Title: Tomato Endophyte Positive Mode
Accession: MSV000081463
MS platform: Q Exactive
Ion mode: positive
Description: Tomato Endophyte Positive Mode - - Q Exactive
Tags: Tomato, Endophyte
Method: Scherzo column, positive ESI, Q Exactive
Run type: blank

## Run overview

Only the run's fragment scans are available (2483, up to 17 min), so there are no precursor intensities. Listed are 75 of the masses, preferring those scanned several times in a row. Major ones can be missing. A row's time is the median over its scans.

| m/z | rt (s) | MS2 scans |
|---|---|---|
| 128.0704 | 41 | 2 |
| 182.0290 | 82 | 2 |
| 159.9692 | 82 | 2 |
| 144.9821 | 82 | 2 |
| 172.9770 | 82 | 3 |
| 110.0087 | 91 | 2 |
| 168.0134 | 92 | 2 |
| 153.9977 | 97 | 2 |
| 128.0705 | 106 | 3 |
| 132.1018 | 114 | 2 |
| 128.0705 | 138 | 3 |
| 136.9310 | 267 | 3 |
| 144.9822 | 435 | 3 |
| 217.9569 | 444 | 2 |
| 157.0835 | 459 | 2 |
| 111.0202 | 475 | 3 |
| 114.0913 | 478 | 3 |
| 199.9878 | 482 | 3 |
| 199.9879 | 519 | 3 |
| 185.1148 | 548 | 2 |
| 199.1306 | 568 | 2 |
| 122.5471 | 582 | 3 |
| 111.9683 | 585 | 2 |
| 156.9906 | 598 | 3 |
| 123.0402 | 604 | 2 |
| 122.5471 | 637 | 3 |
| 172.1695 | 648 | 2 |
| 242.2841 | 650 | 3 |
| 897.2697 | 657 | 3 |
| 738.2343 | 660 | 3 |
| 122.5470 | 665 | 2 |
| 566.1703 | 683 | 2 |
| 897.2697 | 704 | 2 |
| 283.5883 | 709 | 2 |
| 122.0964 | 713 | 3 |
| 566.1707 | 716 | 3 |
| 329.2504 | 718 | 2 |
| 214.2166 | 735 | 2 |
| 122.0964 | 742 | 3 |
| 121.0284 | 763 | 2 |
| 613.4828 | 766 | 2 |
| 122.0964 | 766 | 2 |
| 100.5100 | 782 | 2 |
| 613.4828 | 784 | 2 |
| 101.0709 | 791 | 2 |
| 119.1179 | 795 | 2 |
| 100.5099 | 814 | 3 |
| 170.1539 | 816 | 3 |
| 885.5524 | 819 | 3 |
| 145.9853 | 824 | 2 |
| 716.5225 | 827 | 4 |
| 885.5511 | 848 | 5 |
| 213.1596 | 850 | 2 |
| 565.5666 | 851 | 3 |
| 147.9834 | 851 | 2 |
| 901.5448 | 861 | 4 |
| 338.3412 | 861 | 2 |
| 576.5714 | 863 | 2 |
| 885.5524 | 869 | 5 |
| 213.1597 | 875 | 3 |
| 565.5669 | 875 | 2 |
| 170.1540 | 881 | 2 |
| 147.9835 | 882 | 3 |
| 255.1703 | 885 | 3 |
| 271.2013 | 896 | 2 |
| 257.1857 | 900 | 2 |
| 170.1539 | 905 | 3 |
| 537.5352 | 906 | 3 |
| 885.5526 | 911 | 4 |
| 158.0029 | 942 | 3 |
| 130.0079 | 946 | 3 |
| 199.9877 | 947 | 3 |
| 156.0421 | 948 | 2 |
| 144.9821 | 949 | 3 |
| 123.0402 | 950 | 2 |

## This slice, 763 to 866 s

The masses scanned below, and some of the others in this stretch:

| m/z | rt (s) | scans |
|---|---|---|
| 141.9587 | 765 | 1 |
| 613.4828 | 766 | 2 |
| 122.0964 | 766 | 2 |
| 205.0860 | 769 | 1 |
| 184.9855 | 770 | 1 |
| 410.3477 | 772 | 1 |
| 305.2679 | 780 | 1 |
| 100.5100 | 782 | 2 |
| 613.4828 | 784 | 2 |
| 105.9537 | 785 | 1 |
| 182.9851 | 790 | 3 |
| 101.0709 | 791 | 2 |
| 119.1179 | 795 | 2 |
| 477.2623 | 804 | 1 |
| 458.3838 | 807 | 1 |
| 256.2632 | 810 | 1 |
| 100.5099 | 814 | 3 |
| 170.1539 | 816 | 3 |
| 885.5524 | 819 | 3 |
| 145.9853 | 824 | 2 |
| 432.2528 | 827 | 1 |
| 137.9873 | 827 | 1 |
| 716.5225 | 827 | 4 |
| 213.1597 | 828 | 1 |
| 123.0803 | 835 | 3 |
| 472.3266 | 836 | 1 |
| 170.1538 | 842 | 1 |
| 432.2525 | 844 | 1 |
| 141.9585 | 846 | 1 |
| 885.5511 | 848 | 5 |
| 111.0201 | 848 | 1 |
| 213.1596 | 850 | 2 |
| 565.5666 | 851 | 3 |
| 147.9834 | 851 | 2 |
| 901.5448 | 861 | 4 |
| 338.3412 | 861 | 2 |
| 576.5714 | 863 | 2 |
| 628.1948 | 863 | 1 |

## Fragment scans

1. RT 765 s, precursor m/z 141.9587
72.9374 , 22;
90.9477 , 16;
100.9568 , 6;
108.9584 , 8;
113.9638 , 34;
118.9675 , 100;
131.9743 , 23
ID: Probably not a sample metabolite as such: chromium adduct ion, CrC2H4NO3+.

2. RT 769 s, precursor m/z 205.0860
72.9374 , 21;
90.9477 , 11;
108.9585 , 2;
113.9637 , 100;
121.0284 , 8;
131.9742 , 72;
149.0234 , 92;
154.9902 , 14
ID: The ion is C12H13O3+. Some main peaks are unassigned, so the spectrum may be mixed.

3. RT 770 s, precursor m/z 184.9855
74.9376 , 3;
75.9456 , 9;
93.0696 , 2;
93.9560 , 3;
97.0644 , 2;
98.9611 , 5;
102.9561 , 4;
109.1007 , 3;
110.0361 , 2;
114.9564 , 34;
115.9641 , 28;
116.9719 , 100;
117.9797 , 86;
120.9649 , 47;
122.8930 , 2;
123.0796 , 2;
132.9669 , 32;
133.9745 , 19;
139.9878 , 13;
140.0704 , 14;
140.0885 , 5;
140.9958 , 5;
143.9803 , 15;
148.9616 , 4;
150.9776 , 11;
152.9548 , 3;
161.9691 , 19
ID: Reads as inorganic or metal-containing ion.

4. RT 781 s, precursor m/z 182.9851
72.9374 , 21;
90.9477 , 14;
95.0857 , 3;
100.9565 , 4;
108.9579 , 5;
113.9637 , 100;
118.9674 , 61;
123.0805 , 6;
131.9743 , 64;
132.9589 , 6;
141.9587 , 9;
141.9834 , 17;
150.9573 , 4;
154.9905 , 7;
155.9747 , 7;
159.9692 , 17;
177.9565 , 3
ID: Reads as inorganic or metal-containing ion.

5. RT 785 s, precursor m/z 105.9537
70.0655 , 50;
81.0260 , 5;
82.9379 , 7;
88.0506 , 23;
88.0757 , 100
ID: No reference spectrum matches. No formula scored well.

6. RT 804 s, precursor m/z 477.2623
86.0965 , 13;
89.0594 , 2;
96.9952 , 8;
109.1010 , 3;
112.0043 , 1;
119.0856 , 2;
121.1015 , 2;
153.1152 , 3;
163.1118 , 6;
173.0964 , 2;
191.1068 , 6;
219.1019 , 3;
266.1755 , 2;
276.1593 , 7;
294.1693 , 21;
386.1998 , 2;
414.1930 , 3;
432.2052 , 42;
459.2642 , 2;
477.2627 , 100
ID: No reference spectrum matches. No formula scored well. Neutral losses: C2H7N to 432.2052. Low-mass fragments fit 163.1118 C11H15O+, 121.1015 C9H13+, 109.1010 C8H13+, 86.0965 C5H12N+. Commonly read as 86.0965 (leucine or isoleucine immonium), though other structures fit.

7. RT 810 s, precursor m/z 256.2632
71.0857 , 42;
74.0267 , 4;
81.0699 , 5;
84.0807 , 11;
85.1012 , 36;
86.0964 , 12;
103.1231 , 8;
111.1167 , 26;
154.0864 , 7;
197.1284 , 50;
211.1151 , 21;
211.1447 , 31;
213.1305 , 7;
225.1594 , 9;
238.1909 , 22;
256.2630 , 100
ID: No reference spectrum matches. No formula scored well. Low-mass fragments fit 111.1167 C8H15+, 86.0964 C5H12N+, 85.1012 C6H13+, 84.0807 C5H10N+, 71.0857 C5H11+. Commonly read as 86.0964 (leucine or isoleucine immonium), 84.0807 (lysine or pipecolate immonium), though other structures fit.

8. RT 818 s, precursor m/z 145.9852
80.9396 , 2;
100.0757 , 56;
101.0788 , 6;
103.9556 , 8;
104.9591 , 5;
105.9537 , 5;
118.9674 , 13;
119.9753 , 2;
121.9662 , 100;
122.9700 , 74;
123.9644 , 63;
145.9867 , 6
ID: Reads as inorganic or metal-containing ion.

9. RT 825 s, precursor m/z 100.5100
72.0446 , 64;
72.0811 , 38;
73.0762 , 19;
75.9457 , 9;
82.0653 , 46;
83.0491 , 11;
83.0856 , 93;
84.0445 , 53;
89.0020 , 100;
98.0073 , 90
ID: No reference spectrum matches. No formula scored well.

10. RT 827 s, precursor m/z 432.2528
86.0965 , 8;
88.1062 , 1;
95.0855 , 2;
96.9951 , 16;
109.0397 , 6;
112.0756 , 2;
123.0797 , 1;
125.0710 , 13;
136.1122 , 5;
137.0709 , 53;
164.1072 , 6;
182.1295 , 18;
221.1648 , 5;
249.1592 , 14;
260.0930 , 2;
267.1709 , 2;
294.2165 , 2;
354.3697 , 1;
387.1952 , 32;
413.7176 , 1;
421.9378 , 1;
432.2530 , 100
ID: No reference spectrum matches. Candidate ion formulas, none certain: C20H38N3O5S+ 0.39. Neutral losses: C2H7N to 387.1952. Low-mass fragments fit 164.1072 C10H14NO+, 137.0709 C7H9N2O+, 136.1122 C9H14N+, 125.0710 C6H9N2O+, 109.0397 C5H5N2O+, 86.0965 C5H12N+.

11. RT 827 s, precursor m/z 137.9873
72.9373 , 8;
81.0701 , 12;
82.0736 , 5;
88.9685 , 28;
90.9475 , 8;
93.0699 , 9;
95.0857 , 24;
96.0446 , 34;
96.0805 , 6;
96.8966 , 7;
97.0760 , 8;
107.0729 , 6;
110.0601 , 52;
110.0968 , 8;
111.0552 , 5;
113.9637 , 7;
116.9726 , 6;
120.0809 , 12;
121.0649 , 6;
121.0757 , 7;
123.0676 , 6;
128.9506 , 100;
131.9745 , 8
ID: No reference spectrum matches. No formula scored well.

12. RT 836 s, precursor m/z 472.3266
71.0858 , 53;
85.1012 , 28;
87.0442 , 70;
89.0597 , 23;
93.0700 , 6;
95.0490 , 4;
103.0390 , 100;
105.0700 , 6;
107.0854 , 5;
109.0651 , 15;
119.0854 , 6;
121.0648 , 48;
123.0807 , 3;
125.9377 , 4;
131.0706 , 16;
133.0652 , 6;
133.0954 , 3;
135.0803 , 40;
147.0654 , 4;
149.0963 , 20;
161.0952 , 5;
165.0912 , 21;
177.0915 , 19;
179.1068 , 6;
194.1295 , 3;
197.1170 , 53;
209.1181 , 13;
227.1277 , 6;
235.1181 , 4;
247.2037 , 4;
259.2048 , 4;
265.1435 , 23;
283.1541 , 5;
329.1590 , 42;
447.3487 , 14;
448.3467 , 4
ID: Tentatively CCCCCCCCCc1ccc(OCCOCCOCCOCCOCC(=O)O)cc1 or a related isomer (C25H42O7, [M+NH4]+).
Peak assignments:
- 329.1590 = C16H25O7+
- 283.1541 = C15H23O5+
- 227.1277 = C12H19O4+
- 209.1181 = C12H17O3+
- 197.1170 = C11H17O3+
- 179.1068 = C11H15O2+
- 177.0915 = C11H13O2+
- 165.0912 = C10H13O2+
- 161.0952 = C11H13O+
- 149.0963 = C10H13O+
- 135.0803 = C9H11O+
- 133.0652 = C9H9O+
- 131.0706 = C6H11O3+
- 121.0648 = C8H9O+
- 119.0854 = C9H11+
- 109.0651 = C7H9O+
- 107.0854 = C8H11+
- 105.0700 = C8H9+
- 103.0390 = C4H7O3+
- 95.0490 = C6H7O+
- 93.0700 = C7H9+
- 87.0442 = C4H7O2+
- 85.1012 = C6H13+
- 71.0858 = C5H11+
Possible structures for C25H42O7 [M+NH4]+ (probability):
- 0.21 CCCCCCCCCc1ccc(OCCOCCOCCOCCOCC(=O)O)cc1
- 0.09 CCC(C)CCC(CC)c1ccc(OCCOCCOCCOCCOCC(=O)O)cc1
- 0.05 CCCCCCC(C)(C)c1ccc(OCCOCCOCCOCCOCC(=O)O)cc1 (in silico)
- 0.65 not listed

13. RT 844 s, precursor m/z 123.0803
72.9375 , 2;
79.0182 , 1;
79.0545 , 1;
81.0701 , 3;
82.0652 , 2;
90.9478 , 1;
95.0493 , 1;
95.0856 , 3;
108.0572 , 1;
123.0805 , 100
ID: Ion C8H11O+, likely [M+H]+ of C8H10O; structure open.
Peak assignments:
- 123.0805 = precursor
- 108.0572 = C7H8O+•
- 95.0856 = C7H11+ (CO lost)
- 95.0493 = C6H7O+ (C2H4 lost)
- 81.0701 = C6H9+ (C2H2O lost)
- 79.0545 = C6H7+ (C2H4O lost)
- 79.0182 = C5H3O+ (C3H8 lost)
Possible structures for C8H10O [M+H]+ (probability):
- 0.11 octa-3,6,7-trien-2-one, C=C=CCC=CC(C)=O
- 0.07 5-methylbicyclo[2.2.1]hept-5-en-2-one, CC1=CC2CC1CC2=O
- 0.05 1-methylbicyclo[2.2.1]hept-5-en-2-one, CC12C=CC(CC1=O)C2
- 0.77 not listed

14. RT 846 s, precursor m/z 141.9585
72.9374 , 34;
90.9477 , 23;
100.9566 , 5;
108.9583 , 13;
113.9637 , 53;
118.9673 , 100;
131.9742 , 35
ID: Probably not a sample metabolite as such: chromium adduct ion, CrC2H4NO3+.

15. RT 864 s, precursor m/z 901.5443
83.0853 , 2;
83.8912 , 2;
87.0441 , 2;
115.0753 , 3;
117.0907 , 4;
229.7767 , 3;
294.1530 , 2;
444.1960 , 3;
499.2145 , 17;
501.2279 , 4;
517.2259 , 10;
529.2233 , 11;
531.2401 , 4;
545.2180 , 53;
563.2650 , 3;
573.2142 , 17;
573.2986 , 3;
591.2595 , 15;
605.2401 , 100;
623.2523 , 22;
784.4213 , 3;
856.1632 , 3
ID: Tentative composition C55H73N4O7+.
Peak assignments:
- 623.2523 = C35H35N4O7+
- 605.2401 = C35H33N4O6+
- 591.2595 = C35H35N4O5+
- 573.2142 = C34H29N4O5+
- 545.2180 = C33H29N4O4+
- 531.2401 = C33H31N4O3+
- 517.2259 = C34H31NO4+•
Possible structures for C55H72N4O7 [M+H]+ (probability):
- 0.43 C=Cc1c(C)c2cc3nc(c4c5[nH]c(cc6nc(cc1[nH]2)C(C=O)=C6CC)c(C)c5C(=O)C4(O)C(=O)OC)C(CCC(=O)OCC=C(C)CCCC(C)CCCC(C)CCCC(C)C)C3C
- 0.57 not listed

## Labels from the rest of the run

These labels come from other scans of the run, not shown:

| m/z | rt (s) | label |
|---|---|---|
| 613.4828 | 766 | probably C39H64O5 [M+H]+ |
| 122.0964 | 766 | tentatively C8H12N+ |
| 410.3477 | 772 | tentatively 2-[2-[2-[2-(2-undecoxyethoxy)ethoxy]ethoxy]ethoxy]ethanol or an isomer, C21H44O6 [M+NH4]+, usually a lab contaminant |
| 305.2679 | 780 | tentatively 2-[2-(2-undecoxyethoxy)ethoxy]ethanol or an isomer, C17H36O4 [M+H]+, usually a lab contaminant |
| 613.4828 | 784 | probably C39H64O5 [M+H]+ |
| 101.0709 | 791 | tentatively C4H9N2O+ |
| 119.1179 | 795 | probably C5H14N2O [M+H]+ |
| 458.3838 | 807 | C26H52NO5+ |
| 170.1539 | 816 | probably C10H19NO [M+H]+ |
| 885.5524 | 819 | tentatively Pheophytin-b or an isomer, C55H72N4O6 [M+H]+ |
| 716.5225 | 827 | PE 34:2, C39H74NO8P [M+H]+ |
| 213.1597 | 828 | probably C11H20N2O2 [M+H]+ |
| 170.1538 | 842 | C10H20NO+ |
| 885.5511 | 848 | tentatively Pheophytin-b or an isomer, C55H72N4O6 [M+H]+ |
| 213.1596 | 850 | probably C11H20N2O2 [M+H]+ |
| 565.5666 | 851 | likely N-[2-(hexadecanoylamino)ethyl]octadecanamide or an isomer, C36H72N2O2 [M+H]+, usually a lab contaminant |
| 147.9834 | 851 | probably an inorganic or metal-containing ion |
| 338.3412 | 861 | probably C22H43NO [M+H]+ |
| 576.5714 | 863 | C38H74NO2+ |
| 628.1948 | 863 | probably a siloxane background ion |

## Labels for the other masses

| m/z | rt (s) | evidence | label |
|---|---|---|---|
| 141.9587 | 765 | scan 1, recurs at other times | probably a chromium adduct ion (perhaps background, or a peak's tail) |
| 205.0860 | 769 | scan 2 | probably C12H13O3+ (the spectrum may be mixed) |
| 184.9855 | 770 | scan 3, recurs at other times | probably an inorganic or metal-containing ion (perhaps background, or a peak's tail) |
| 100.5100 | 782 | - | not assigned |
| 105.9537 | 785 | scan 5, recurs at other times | not assigned (perhaps background, or a peak's tail) |
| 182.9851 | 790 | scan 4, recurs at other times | probably an inorganic or metal-containing ion (perhaps background, or a peak's tail) |
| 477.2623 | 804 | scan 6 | not assigned |
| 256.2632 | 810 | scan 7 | not assigned |
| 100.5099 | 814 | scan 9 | not assigned |
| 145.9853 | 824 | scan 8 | probably an inorganic or metal-containing ion |
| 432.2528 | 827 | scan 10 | not assigned |
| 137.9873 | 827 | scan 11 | not assigned |
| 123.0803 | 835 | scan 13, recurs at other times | probably C8H10O [M+H]+ (perhaps background, or a peak's tail) |
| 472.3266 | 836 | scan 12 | tentatively CCCCCCCCCc1ccc(OCCOCCOCCOCCOCC(=O)O)cc1 or an isomer, C25H42O7 [M+NH4]+, usually a lab contaminant |
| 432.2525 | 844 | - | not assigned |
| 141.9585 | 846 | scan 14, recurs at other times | probably a chromium adduct ion (perhaps background, or a peak's tail) |
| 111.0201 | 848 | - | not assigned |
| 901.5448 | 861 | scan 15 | tentatively C55H73N4O7+ |